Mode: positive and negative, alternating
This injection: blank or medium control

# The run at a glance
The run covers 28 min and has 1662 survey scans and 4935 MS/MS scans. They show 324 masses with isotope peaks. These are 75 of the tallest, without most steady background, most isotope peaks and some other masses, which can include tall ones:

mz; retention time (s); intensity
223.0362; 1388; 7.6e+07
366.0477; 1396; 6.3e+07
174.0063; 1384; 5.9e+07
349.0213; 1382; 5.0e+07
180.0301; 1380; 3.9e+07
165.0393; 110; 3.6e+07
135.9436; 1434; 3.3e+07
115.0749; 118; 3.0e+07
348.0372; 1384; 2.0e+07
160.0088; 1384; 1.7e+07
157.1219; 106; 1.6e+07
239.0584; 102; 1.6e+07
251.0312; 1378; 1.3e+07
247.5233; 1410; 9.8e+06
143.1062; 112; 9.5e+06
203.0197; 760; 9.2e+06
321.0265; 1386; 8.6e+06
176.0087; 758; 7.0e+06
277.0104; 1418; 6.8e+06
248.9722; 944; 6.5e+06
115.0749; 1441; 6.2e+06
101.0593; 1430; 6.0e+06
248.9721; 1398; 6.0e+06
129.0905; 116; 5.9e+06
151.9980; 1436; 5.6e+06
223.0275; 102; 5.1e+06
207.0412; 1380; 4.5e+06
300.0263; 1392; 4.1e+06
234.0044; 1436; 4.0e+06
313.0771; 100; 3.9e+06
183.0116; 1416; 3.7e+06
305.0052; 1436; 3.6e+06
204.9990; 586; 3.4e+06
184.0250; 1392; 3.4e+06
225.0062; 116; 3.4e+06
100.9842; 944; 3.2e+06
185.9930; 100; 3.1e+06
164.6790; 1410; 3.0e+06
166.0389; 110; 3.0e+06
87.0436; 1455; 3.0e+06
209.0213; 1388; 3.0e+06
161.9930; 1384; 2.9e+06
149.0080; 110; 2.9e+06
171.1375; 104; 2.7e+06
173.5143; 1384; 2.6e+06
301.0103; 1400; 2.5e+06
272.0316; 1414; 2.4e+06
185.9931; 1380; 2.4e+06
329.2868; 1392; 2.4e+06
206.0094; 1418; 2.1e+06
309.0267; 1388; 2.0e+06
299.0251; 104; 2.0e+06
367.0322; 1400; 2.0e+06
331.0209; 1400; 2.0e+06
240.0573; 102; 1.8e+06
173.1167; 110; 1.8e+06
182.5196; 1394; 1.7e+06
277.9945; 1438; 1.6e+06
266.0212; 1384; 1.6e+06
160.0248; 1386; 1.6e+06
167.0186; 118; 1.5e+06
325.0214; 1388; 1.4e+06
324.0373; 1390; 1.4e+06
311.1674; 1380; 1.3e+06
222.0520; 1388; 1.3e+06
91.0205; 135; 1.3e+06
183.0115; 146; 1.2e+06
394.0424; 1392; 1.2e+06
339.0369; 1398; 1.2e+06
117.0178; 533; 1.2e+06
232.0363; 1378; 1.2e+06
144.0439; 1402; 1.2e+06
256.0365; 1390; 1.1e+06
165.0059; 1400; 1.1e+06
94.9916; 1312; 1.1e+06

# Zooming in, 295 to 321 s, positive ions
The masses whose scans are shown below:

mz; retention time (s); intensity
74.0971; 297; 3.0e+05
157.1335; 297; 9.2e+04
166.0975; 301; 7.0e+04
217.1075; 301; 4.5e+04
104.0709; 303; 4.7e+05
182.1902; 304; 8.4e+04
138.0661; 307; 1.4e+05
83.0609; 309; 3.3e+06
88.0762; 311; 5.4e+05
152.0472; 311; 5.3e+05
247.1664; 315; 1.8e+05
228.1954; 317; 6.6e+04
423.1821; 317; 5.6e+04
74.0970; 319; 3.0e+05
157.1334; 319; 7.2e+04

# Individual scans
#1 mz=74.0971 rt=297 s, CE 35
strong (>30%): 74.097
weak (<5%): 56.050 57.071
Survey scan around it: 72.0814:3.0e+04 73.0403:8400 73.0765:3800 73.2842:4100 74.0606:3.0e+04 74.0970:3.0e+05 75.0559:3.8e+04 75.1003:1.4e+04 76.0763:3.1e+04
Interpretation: Tentative composition C4H12N+. Class: Organonitrogen compounds.
Peak assignments: 57.071 C4H9+; 74.097 C4H12N+ (precursor)

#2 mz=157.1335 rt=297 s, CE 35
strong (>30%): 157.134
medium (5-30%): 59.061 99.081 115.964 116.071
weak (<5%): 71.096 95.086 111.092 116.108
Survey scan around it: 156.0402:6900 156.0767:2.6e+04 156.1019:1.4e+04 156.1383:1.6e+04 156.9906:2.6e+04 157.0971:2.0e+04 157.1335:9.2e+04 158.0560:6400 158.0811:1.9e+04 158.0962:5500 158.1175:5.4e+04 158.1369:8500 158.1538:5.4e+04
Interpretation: C8H17N2O+; most likely C8H16N2O as [M+H]+. No structure assigned.
Peak assignments: 59.061 C2H7N2+; 95.086 C7H11+; 99.081 C6H11O+; 111.092 C6H11N2+; 116.108 C6H14NO+; 157.134 C8H17N2O+ (precursor)

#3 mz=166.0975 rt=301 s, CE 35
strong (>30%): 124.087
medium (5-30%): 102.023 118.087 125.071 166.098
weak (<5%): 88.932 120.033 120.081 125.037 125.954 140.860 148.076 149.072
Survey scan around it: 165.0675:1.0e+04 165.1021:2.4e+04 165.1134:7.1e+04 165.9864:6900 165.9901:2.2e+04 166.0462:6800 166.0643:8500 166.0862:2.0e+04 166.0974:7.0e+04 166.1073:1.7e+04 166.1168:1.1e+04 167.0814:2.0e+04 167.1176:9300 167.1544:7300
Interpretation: C8H12N3O+; most likely C8H11N3O as [M+H]+. No structure assigned. The spectrum may be mixed.
Peak assignments: 124.087 C6H10N3+; 125.071 C6H9N2O+; 149.072 C8H9N2O+; 166.098 C8H12N3O+ (precursor)

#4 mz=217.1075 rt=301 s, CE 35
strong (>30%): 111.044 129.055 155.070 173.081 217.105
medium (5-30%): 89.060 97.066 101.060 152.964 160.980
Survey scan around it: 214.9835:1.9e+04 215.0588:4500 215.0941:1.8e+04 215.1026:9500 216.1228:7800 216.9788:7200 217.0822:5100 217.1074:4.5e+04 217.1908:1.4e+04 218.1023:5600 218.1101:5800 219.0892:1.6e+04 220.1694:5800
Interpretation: Ion formula C10H17O5+; adduct and structure open. A better scan would help confirm this.
Chance of each structure: bis(2-hydroxyethyl) hexanedioate, O=C(CCCCC(=O)OCCO)OCCO as [M+H-H2O]+, p=0.11; Lactone G (AA-DEG), O=C1CCCCC(=O)OCCOCCO1 as [M+H]+, p=0.11; 6-[2-(2-hydroxyethoxy)ethoxy]-6-oxohexanoic acid, O=C(O)CCCCC(=O)OCCOCCO as [M+H-H2O]+, p=0.08; something else, p=0.70
Peak assignments: 89.060 C4H9O2+; 97.066 C6H9O+; 101.060 C5H9O2+; 111.044 C6H7O2+; 129.055 C6H9O3+; 155.070 C8H11O3+; 173.081 C8H13O4+

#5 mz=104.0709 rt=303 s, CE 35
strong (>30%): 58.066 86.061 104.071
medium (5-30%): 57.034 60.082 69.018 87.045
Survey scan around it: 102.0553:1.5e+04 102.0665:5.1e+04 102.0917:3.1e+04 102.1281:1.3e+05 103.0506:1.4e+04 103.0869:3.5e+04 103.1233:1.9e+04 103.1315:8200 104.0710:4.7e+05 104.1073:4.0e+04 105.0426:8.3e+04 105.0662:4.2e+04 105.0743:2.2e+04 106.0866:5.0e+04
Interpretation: Tentatively 3-aminoisobutanoic acid, CC(CN)C(=O)O or a related isomer (C4H9NO2, [M+H]+).
Chance of each structure for C4H9NO2 [M+H]+: 3-aminoisobutanoic acid, CC(CN)C(=O)O, p=0.34; something else, p=0.66
Peak assignments: 57.034 C3H5O+; 58.066 C3H8N+; 60.082 C3H10N+; 86.061 C4H8NO+; 87.045 C4H7O2+; 104.071 C4H10NO2+ (precursor)

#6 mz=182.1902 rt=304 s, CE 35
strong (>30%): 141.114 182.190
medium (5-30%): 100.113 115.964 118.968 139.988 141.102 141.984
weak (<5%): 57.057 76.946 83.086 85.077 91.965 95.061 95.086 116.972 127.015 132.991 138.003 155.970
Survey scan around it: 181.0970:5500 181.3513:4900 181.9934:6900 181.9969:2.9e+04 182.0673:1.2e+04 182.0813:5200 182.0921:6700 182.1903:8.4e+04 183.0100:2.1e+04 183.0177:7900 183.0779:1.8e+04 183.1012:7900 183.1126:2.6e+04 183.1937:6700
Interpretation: Tentative composition C12H24N+.

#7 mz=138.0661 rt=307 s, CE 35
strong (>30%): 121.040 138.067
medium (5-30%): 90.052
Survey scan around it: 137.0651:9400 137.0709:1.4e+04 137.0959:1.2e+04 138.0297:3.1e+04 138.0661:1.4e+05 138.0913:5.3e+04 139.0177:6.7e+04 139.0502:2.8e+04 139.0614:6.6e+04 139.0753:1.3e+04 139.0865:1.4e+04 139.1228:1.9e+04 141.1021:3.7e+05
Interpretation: Tentative composition C6H8N3O+. A better scan would help confirm this.
Chance of each structure for C6H7N3O [M+H]+: isoniazid, NNC(=O)c1ccncc1, p=0.38; 2,3,3a,5-tetrahydroimidazo[4,5-c]pyridin-4-one, O=C1NC=CC2=NCNC12, p=0.04; something else, p=0.58
Peak assignments: 121.040 C6H5N2O+; 138.067 C6H8N3O+ (precursor)

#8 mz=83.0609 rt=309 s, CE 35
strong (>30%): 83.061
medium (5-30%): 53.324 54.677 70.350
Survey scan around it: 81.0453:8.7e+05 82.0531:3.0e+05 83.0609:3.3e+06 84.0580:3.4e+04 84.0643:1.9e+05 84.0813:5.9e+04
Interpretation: Tentative composition C4H7N2+. Possibly formed in the source.

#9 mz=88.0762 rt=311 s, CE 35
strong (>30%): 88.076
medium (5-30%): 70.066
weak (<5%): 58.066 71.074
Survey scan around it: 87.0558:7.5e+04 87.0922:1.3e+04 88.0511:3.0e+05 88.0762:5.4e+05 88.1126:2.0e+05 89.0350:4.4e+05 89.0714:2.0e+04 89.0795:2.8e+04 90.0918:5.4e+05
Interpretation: Tentative composition C4H10NO+.
Chance of each structure for C4H9NO [M+H]+: 2-(1-Aziridinyl)ethanol, OCCN1CC1, p=0.25; 3-aminobut-3-en-2-ol, C=C(N)C(C)O, p=0.09; 3-amino-2-methylprop-2-en-1-ol, CC(=CN)CO, p=0.08; something else, p=0.58
Peak assignments: 70.066 C4H8N+; 88.076 C4H10NO+ (precursor)

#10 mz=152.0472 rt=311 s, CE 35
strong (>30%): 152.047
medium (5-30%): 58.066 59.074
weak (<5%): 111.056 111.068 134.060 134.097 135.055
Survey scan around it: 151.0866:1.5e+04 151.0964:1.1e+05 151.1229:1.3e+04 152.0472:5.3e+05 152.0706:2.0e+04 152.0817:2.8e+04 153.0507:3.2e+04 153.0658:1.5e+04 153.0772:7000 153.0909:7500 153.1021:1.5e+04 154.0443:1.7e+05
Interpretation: C6H11KNO+; most likely C6H11NO as [M+K]+. No structure assigned. Another ion of the same compound would help confirm this.
Peak assignments: 58.066 C3H8N+; 152.047 C6H11KNO+ (precursor)

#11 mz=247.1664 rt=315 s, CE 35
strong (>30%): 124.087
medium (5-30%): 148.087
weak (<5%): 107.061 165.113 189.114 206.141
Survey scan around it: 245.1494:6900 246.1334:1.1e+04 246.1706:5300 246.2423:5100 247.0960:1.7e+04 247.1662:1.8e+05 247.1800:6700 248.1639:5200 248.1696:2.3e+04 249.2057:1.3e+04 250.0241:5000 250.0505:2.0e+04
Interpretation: Tentative composition C12H19N6+.
Peak assignments: 124.087 C6H10N3+; 148.087 C8H10N3+; 165.113 C8H13N4+

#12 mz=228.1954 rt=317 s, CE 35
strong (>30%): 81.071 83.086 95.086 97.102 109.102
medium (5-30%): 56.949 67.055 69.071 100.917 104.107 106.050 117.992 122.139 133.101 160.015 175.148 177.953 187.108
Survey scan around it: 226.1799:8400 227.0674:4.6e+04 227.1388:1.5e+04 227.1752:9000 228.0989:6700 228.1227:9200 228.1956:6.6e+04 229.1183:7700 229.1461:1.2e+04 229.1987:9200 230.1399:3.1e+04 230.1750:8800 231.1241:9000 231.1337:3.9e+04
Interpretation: Ion formula C13H26NO2+; adduct and structure open.
Peak assignments: 67.055 C5H7+; 69.071 C5H9+; 81.071 C6H9+; 83.086 C6H11+; 95.086 C7H11+; 97.102 C7H13+; 104.107 C5H14NO+; 109.102 C8H13+; 133.101 C10H13+; 175.148 C13H19+

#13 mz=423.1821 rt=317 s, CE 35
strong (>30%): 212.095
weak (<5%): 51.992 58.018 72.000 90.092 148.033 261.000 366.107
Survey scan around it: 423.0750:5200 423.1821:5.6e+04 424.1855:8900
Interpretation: Tentative composition C14H35N2O8S2+. Another ion of the same compound would help confirm this.

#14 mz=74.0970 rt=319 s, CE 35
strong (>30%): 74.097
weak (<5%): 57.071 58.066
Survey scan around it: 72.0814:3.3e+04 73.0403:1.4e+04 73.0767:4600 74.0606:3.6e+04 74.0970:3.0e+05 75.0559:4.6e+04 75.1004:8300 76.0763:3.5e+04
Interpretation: Tentative composition C4H12N+. Class: Organonitrogen compounds. A better scan would help confirm this.
Chance of each structure for C4H11N [M+H]+: N-Butylamine, CCCCN, p=0.25; Isobutylamine, CC(C)CN, p=0.15; Sec-Butylamine, CCC(C)N, p=0.08; Diethylamine, CCNCC, p=0.06; Tert-Butylamine, CC(C)(C)N, p=0.04; something else, p=0.42
Peak assignments: 57.071 C4H9+; 58.066 C3H8N+; 74.097 C4H12N+ (precursor)

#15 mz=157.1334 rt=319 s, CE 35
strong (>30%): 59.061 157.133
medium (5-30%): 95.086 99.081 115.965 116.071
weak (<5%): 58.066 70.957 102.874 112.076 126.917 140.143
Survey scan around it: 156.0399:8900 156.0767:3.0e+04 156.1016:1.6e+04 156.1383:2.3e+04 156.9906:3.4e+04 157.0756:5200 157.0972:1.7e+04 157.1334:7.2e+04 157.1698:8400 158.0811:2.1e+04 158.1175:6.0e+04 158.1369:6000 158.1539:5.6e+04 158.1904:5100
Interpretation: C8H17N2O+; most likely C8H16N2O as [M+H]+. No structure assigned.
Peak assignments: 58.066 C3H8N+; 59.061 C2H7N2+; 95.086 C7H11+; 99.081 C6H11O+; 112.076 C6H10NO+; 157.133 C8H17N2O+ (precursor)

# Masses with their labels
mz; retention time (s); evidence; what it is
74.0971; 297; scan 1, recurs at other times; tentatively C4H12N+ (perhaps background, or a peak's tail)
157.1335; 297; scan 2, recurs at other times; probably C8H16N2O [M+H]+ (perhaps background, or a peak's tail)
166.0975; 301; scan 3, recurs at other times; probably C8H11N3O [M+H]+ (the spectrum may be mixed) (perhaps background, or a peak's tail)
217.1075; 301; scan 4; probably C10H17O5+
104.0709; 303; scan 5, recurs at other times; tentatively 3-aminoisobutanoic acid or an isomer, C4H9NO2 [M+H]+ (perhaps background, or a peak's tail)
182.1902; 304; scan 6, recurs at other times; tentatively C12H24N+ (perhaps background, or a peak's tail)
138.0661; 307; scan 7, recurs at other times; tentatively C6H8N3O+ (perhaps background, or a peak's tail)
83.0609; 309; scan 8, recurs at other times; tentatively C4H7N2+ (perhaps background, or a peak's tail)
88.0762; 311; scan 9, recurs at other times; tentatively C4H10NO+ (perhaps background, or a peak's tail)
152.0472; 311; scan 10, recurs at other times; probably C6H11NO [M+K]+ (perhaps background, or a peak's tail)
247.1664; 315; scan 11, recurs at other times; tentatively C12H19N6+ (perhaps background, or a peak's tail)
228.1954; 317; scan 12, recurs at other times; C13H26NO2+ (perhaps background, or a peak's tail)
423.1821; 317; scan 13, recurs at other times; tentatively C14H35N2O8S2+ (perhaps background, or a peak's tail)
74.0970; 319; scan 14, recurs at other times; tentatively C4H12N+ (perhaps background, or a peak's tail)
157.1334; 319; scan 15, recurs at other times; probably C8H16N2O [M+H]+ (perhaps background, or a peak's tail)